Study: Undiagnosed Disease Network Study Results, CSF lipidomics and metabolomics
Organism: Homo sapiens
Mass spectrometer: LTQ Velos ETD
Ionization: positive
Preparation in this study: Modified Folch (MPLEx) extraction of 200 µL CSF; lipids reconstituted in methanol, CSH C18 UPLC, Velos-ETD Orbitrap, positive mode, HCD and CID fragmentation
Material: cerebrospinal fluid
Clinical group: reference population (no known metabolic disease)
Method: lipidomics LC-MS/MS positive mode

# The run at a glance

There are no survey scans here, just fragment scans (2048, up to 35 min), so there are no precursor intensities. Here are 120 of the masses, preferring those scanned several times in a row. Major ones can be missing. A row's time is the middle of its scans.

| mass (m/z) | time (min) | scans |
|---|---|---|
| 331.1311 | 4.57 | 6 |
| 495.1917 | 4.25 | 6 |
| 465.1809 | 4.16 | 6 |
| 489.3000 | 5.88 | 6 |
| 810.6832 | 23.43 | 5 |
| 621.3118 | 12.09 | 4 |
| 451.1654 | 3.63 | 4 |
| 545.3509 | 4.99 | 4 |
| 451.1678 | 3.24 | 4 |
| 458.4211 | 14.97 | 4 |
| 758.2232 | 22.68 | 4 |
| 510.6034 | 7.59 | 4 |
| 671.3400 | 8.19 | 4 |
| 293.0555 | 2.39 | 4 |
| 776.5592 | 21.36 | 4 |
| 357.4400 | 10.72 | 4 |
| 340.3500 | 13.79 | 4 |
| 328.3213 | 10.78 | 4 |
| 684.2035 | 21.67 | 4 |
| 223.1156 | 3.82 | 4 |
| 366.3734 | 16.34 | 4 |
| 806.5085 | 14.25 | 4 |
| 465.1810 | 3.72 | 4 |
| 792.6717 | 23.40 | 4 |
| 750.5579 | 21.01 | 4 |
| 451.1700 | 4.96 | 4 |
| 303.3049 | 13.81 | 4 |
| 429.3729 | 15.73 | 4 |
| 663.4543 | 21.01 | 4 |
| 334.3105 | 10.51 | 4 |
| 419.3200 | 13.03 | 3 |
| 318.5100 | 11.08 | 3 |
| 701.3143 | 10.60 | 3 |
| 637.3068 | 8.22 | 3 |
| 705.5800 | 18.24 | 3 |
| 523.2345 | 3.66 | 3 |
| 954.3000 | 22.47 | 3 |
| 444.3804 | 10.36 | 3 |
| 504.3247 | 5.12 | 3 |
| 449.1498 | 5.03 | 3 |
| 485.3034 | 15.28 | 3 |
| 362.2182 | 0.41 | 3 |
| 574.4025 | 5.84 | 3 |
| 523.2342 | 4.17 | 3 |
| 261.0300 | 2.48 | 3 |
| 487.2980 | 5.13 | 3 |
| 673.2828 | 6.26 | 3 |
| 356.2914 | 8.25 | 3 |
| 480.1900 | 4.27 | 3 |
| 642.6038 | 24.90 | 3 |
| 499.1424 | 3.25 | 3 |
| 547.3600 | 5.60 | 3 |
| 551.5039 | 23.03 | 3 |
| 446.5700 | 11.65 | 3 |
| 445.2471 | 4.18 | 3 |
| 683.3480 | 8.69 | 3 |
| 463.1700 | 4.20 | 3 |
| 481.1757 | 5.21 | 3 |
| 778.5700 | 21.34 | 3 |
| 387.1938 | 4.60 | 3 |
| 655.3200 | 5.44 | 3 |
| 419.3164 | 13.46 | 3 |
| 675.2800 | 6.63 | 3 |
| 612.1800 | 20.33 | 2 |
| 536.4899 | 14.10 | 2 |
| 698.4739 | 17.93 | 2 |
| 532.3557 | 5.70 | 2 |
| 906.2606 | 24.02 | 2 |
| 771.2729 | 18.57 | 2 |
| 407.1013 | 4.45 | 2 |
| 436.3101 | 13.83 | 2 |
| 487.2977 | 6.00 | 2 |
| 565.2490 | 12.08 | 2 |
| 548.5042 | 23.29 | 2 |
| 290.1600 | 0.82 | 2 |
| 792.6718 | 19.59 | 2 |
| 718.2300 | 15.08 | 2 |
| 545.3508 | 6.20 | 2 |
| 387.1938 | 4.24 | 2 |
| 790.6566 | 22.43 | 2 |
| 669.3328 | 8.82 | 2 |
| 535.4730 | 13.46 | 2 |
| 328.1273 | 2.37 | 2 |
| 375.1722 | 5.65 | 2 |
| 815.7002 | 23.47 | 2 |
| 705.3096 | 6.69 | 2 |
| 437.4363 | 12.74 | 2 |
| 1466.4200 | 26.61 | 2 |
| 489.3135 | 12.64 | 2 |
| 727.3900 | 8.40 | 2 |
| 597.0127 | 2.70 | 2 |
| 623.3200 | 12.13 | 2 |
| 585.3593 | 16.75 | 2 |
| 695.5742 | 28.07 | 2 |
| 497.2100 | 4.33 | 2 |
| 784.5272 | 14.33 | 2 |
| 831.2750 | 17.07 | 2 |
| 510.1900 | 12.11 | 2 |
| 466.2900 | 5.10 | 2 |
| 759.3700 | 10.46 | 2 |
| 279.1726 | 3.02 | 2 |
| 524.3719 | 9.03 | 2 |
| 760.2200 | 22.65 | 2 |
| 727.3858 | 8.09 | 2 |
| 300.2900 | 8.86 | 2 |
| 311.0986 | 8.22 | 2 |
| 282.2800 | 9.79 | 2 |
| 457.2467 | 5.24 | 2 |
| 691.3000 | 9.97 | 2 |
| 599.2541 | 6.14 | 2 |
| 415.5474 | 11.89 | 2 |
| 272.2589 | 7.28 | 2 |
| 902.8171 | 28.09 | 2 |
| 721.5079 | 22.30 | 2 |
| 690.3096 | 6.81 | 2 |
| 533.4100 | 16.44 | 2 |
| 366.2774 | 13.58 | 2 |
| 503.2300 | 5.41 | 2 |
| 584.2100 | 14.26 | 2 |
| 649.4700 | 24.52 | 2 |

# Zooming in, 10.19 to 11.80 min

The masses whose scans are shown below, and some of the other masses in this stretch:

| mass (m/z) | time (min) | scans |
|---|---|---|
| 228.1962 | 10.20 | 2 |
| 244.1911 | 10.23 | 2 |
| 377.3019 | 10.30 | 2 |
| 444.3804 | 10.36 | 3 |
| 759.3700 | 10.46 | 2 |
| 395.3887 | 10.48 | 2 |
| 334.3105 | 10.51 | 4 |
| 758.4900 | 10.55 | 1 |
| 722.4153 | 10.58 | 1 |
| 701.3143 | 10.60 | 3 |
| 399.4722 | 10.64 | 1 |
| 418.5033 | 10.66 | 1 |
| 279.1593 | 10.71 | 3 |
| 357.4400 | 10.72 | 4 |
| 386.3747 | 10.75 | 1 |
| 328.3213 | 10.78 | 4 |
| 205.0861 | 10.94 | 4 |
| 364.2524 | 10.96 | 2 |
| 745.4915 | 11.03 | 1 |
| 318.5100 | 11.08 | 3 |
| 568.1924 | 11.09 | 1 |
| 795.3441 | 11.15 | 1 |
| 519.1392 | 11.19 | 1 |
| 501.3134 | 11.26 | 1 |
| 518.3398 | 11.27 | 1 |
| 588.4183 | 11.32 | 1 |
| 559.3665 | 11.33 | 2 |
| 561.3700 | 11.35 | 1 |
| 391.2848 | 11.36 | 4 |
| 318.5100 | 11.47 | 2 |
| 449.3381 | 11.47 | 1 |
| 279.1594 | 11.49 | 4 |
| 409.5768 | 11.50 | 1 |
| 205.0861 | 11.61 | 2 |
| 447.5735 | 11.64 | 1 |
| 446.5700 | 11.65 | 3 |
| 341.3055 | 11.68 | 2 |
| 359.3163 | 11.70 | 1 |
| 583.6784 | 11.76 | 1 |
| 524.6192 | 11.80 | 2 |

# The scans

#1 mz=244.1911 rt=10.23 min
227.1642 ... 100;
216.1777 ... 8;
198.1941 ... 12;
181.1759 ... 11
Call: Ion formula C13H26NO3+; adduct and structure open.
Peak formulas, by exact mass:
m/z 227.1642 C13H23O3+ loss of NH3

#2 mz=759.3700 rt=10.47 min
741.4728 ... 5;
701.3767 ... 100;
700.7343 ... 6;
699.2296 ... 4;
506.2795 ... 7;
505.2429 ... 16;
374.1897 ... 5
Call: Tentative formulas, best first: C39H55N2O13+, score 0.12. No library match.

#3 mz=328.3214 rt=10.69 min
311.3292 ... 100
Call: Ion formula C20H42NO2+; adduct and structure open. Much of the strong signal is not assigned to this ion.

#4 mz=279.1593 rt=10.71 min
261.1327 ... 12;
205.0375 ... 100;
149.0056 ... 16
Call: Ion formula C16H23O4+; adduct and structure open. A better scan would help confirm this. Much of the strong signal is not assigned to this ion.

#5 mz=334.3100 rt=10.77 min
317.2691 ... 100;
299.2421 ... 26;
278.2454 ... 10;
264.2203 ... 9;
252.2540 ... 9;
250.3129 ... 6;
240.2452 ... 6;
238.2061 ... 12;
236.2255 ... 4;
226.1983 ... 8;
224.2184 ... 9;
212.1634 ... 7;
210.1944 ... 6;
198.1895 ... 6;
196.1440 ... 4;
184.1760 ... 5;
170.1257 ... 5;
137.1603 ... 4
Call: Best ion formula, uncertain: C22H40NO+. A better scan would help confirm this.

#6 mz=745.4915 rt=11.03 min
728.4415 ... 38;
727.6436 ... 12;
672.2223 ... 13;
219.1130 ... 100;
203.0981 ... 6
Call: C44H65N4O6+; most likely C44H61N3O6 as [M+NH4]+. No structure assigned. Another ion of the same compound would help confirm this.
Peak formulas, by exact mass:
m/z 219.1130 C12H15N2O2+

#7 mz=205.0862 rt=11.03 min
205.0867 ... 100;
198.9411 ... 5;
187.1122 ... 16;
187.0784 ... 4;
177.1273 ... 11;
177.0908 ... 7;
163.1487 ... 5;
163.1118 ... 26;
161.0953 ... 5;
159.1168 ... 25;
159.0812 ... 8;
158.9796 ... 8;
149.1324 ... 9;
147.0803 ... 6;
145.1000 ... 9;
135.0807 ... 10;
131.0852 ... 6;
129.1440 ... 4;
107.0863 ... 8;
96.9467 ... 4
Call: Best ion formula, uncertain: C12H13O3+. A better scan would help confirm this.

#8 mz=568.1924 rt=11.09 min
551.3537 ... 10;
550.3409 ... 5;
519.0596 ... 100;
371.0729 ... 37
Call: Likely siloxane background ion. A better scan would help confirm this.

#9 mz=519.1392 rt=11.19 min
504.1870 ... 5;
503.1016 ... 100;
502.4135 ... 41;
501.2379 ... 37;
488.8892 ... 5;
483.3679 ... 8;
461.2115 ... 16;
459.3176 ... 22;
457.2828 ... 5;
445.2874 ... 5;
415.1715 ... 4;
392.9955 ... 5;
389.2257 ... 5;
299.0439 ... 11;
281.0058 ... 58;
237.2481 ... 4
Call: Likely siloxane background ion. A better scan would help confirm this.

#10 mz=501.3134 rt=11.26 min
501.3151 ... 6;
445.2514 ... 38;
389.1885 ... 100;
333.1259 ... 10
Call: C30H46O4P+; most likely C30H45O4P as [M+H]+. No structure assigned.
Possible structures for C30H45O4P [M+H]+ (probability):
CC1c2cc(C(C)(C)C)cc(C(C)(C)C)c2OP(=O)(O)Oc2c1cc(C(C)(C)C)cc2C(C)(C)C, p=0.22
Cc1c(C(C)(C)C)cc(C(C)(C)C)c2c1-c1c(C)c(C(C)(C)C)cc(C(C)(C)C)c1OP(=O)(O)O2, p=0.06
CC(C)(C)c1cc2c(c(C(C)(C)C)c1)OP(=O)(O)Oc1c(cc(C(C)(C)C)cc1C(C)(C)C)CC2, p=0.04
not listed, p=0.68
Peak formulas, by exact mass:
m/z 333.1259 C18H22O4P+
m/z 389.1885 C22H30O4P+
m/z 445.2514 C26H38O4P+ loss of C4H8
m/z 501.3151 C30H46O4P+ (precursor)

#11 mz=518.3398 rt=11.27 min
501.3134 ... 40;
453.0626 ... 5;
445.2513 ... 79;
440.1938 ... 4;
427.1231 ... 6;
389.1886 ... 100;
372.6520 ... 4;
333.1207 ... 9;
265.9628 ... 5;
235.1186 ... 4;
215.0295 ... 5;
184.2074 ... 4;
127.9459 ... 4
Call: Appears at about the same time as scan 10, and together they fit one molecule, C30H45O4P, as [M+H]+ there and [M+NH4]+ here. That would make the ion C30H49NO4P+.
Peak formulas, by exact mass:
m/z 389.1886 C22H30O4P+
m/z 445.2513 C26H38O4P+ loss of C4H11N
m/z 501.3134 C30H46O4P+ loss of NH3

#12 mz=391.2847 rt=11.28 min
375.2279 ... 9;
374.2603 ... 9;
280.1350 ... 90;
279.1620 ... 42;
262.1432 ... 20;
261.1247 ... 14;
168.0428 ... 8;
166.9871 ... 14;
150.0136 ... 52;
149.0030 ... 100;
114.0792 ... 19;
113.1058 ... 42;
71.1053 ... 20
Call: Best ion formula, uncertain: C24H39O4+. A better scan would help confirm this. Much of the strong signal is not assigned to this ion.

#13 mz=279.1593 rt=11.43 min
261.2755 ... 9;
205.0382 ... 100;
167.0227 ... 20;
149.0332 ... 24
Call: Ion formula C16H23O4+; adduct and structure open. A better scan would help confirm this. Much of the strong signal is not assigned to this ion.

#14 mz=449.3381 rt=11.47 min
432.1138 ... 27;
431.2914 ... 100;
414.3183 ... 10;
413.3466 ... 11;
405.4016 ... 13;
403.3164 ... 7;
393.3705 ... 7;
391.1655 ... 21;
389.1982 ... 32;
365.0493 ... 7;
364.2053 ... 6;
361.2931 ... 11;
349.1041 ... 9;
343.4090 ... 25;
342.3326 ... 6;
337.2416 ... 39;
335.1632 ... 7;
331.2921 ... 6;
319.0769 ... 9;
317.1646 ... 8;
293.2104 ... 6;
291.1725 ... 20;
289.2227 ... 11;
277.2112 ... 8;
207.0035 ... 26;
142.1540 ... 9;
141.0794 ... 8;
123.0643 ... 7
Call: Best ion formula, uncertain: C26H45N2O4+. A better scan would help confirm this. Much of the strong signal is not assigned to this ion.

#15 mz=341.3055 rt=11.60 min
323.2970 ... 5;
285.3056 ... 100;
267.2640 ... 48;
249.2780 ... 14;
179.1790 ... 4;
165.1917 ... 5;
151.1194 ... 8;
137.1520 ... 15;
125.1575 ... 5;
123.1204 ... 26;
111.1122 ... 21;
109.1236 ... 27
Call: Ion formula C21H41O3+; adduct and structure open. A better scan would help confirm this.

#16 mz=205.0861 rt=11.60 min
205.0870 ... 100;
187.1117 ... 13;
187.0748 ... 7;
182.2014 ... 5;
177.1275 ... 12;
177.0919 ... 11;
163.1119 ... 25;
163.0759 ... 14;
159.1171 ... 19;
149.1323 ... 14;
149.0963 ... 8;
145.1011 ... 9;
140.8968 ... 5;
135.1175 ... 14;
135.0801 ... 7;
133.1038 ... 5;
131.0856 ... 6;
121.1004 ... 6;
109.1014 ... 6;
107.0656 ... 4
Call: Best ion formula, uncertain: C12H13O3+. A better scan would help confirm this.

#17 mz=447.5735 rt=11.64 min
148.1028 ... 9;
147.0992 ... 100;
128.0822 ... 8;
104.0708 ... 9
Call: Fragments with one fitting formula: 128.0822 C5H10N3O+, 104.0708 C4H10NO2+. Formula: undetermined. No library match.

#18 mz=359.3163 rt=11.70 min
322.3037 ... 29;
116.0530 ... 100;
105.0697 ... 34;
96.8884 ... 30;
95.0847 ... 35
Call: Ion formula C21H43O4+; adduct and structure open. A better scan would help confirm this.

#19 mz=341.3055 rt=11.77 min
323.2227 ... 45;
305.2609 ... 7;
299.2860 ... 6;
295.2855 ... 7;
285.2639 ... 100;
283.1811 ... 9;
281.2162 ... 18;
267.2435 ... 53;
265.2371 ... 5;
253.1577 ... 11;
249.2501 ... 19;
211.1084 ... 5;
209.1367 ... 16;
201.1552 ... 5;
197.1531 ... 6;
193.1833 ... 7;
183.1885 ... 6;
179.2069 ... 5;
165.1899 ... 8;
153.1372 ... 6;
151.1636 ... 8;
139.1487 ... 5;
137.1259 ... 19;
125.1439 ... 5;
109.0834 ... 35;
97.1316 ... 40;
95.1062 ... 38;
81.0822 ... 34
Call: Best ion formula, uncertain: C21H41O3+. A better scan would help confirm this.

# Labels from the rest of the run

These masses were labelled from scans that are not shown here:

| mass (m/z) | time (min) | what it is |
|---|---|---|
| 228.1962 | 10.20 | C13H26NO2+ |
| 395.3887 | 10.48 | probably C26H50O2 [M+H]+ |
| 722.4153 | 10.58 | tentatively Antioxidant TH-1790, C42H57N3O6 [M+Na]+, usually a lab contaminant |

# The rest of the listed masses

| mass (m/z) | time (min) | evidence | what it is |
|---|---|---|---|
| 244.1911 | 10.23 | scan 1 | C13H26NO3+ |
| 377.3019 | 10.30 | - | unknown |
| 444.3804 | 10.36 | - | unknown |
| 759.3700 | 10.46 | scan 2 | unknown |
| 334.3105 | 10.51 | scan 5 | tentatively C22H40NO+ |
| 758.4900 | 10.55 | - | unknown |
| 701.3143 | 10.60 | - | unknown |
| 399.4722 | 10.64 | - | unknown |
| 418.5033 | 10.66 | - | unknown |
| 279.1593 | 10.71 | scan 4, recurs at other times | probably C16H23O4+ (the spectrum may be mixed) (perhaps background, or a peak's tail) |
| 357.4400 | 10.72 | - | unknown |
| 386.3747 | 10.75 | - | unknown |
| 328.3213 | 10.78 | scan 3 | probably C20H42NO2+ (the spectrum may be mixed) |
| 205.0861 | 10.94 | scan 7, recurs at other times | tentatively C12H13O3+ (perhaps background, or a peak's tail) |
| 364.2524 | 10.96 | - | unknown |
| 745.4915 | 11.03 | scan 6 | probably C44H61N3O6 [M+NH4]+ |
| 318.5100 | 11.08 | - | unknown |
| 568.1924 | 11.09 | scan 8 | probably a siloxane background ion |
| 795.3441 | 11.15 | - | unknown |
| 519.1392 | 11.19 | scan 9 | probably a siloxane background ion |
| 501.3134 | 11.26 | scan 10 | probably C30H45O4P [M+H]+ |
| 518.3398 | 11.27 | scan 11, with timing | probably [M+NH4]+ of the molecule that gives 501.3134 (C30H45O4P) |
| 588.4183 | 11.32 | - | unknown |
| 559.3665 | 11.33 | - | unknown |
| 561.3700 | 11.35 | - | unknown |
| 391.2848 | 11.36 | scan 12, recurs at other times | tentatively C24H39O4+ (the spectrum may be mixed) (perhaps background, or a peak's tail) |
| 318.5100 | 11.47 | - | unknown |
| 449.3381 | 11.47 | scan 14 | tentatively C26H45N2O4+ (the spectrum may be mixed) |
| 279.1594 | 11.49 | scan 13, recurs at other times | probably C16H23O4+ (the spectrum may be mixed) (perhaps background, or a peak's tail) |
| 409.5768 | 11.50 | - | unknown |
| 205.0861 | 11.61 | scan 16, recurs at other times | tentatively C12H13O3+ (perhaps background, or a peak's tail) |
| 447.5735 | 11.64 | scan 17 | unknown |
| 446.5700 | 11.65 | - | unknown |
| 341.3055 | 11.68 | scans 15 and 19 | probably C21H41O3+ |
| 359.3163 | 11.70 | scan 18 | probably C21H43O4+ |
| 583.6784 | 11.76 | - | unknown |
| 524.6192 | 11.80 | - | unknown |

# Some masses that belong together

- At 11.26 min, 2 masses probably come from one molecule, C30H45O4P: 501.3134 [M+H]+ and 518.3398 [M+NH4]+.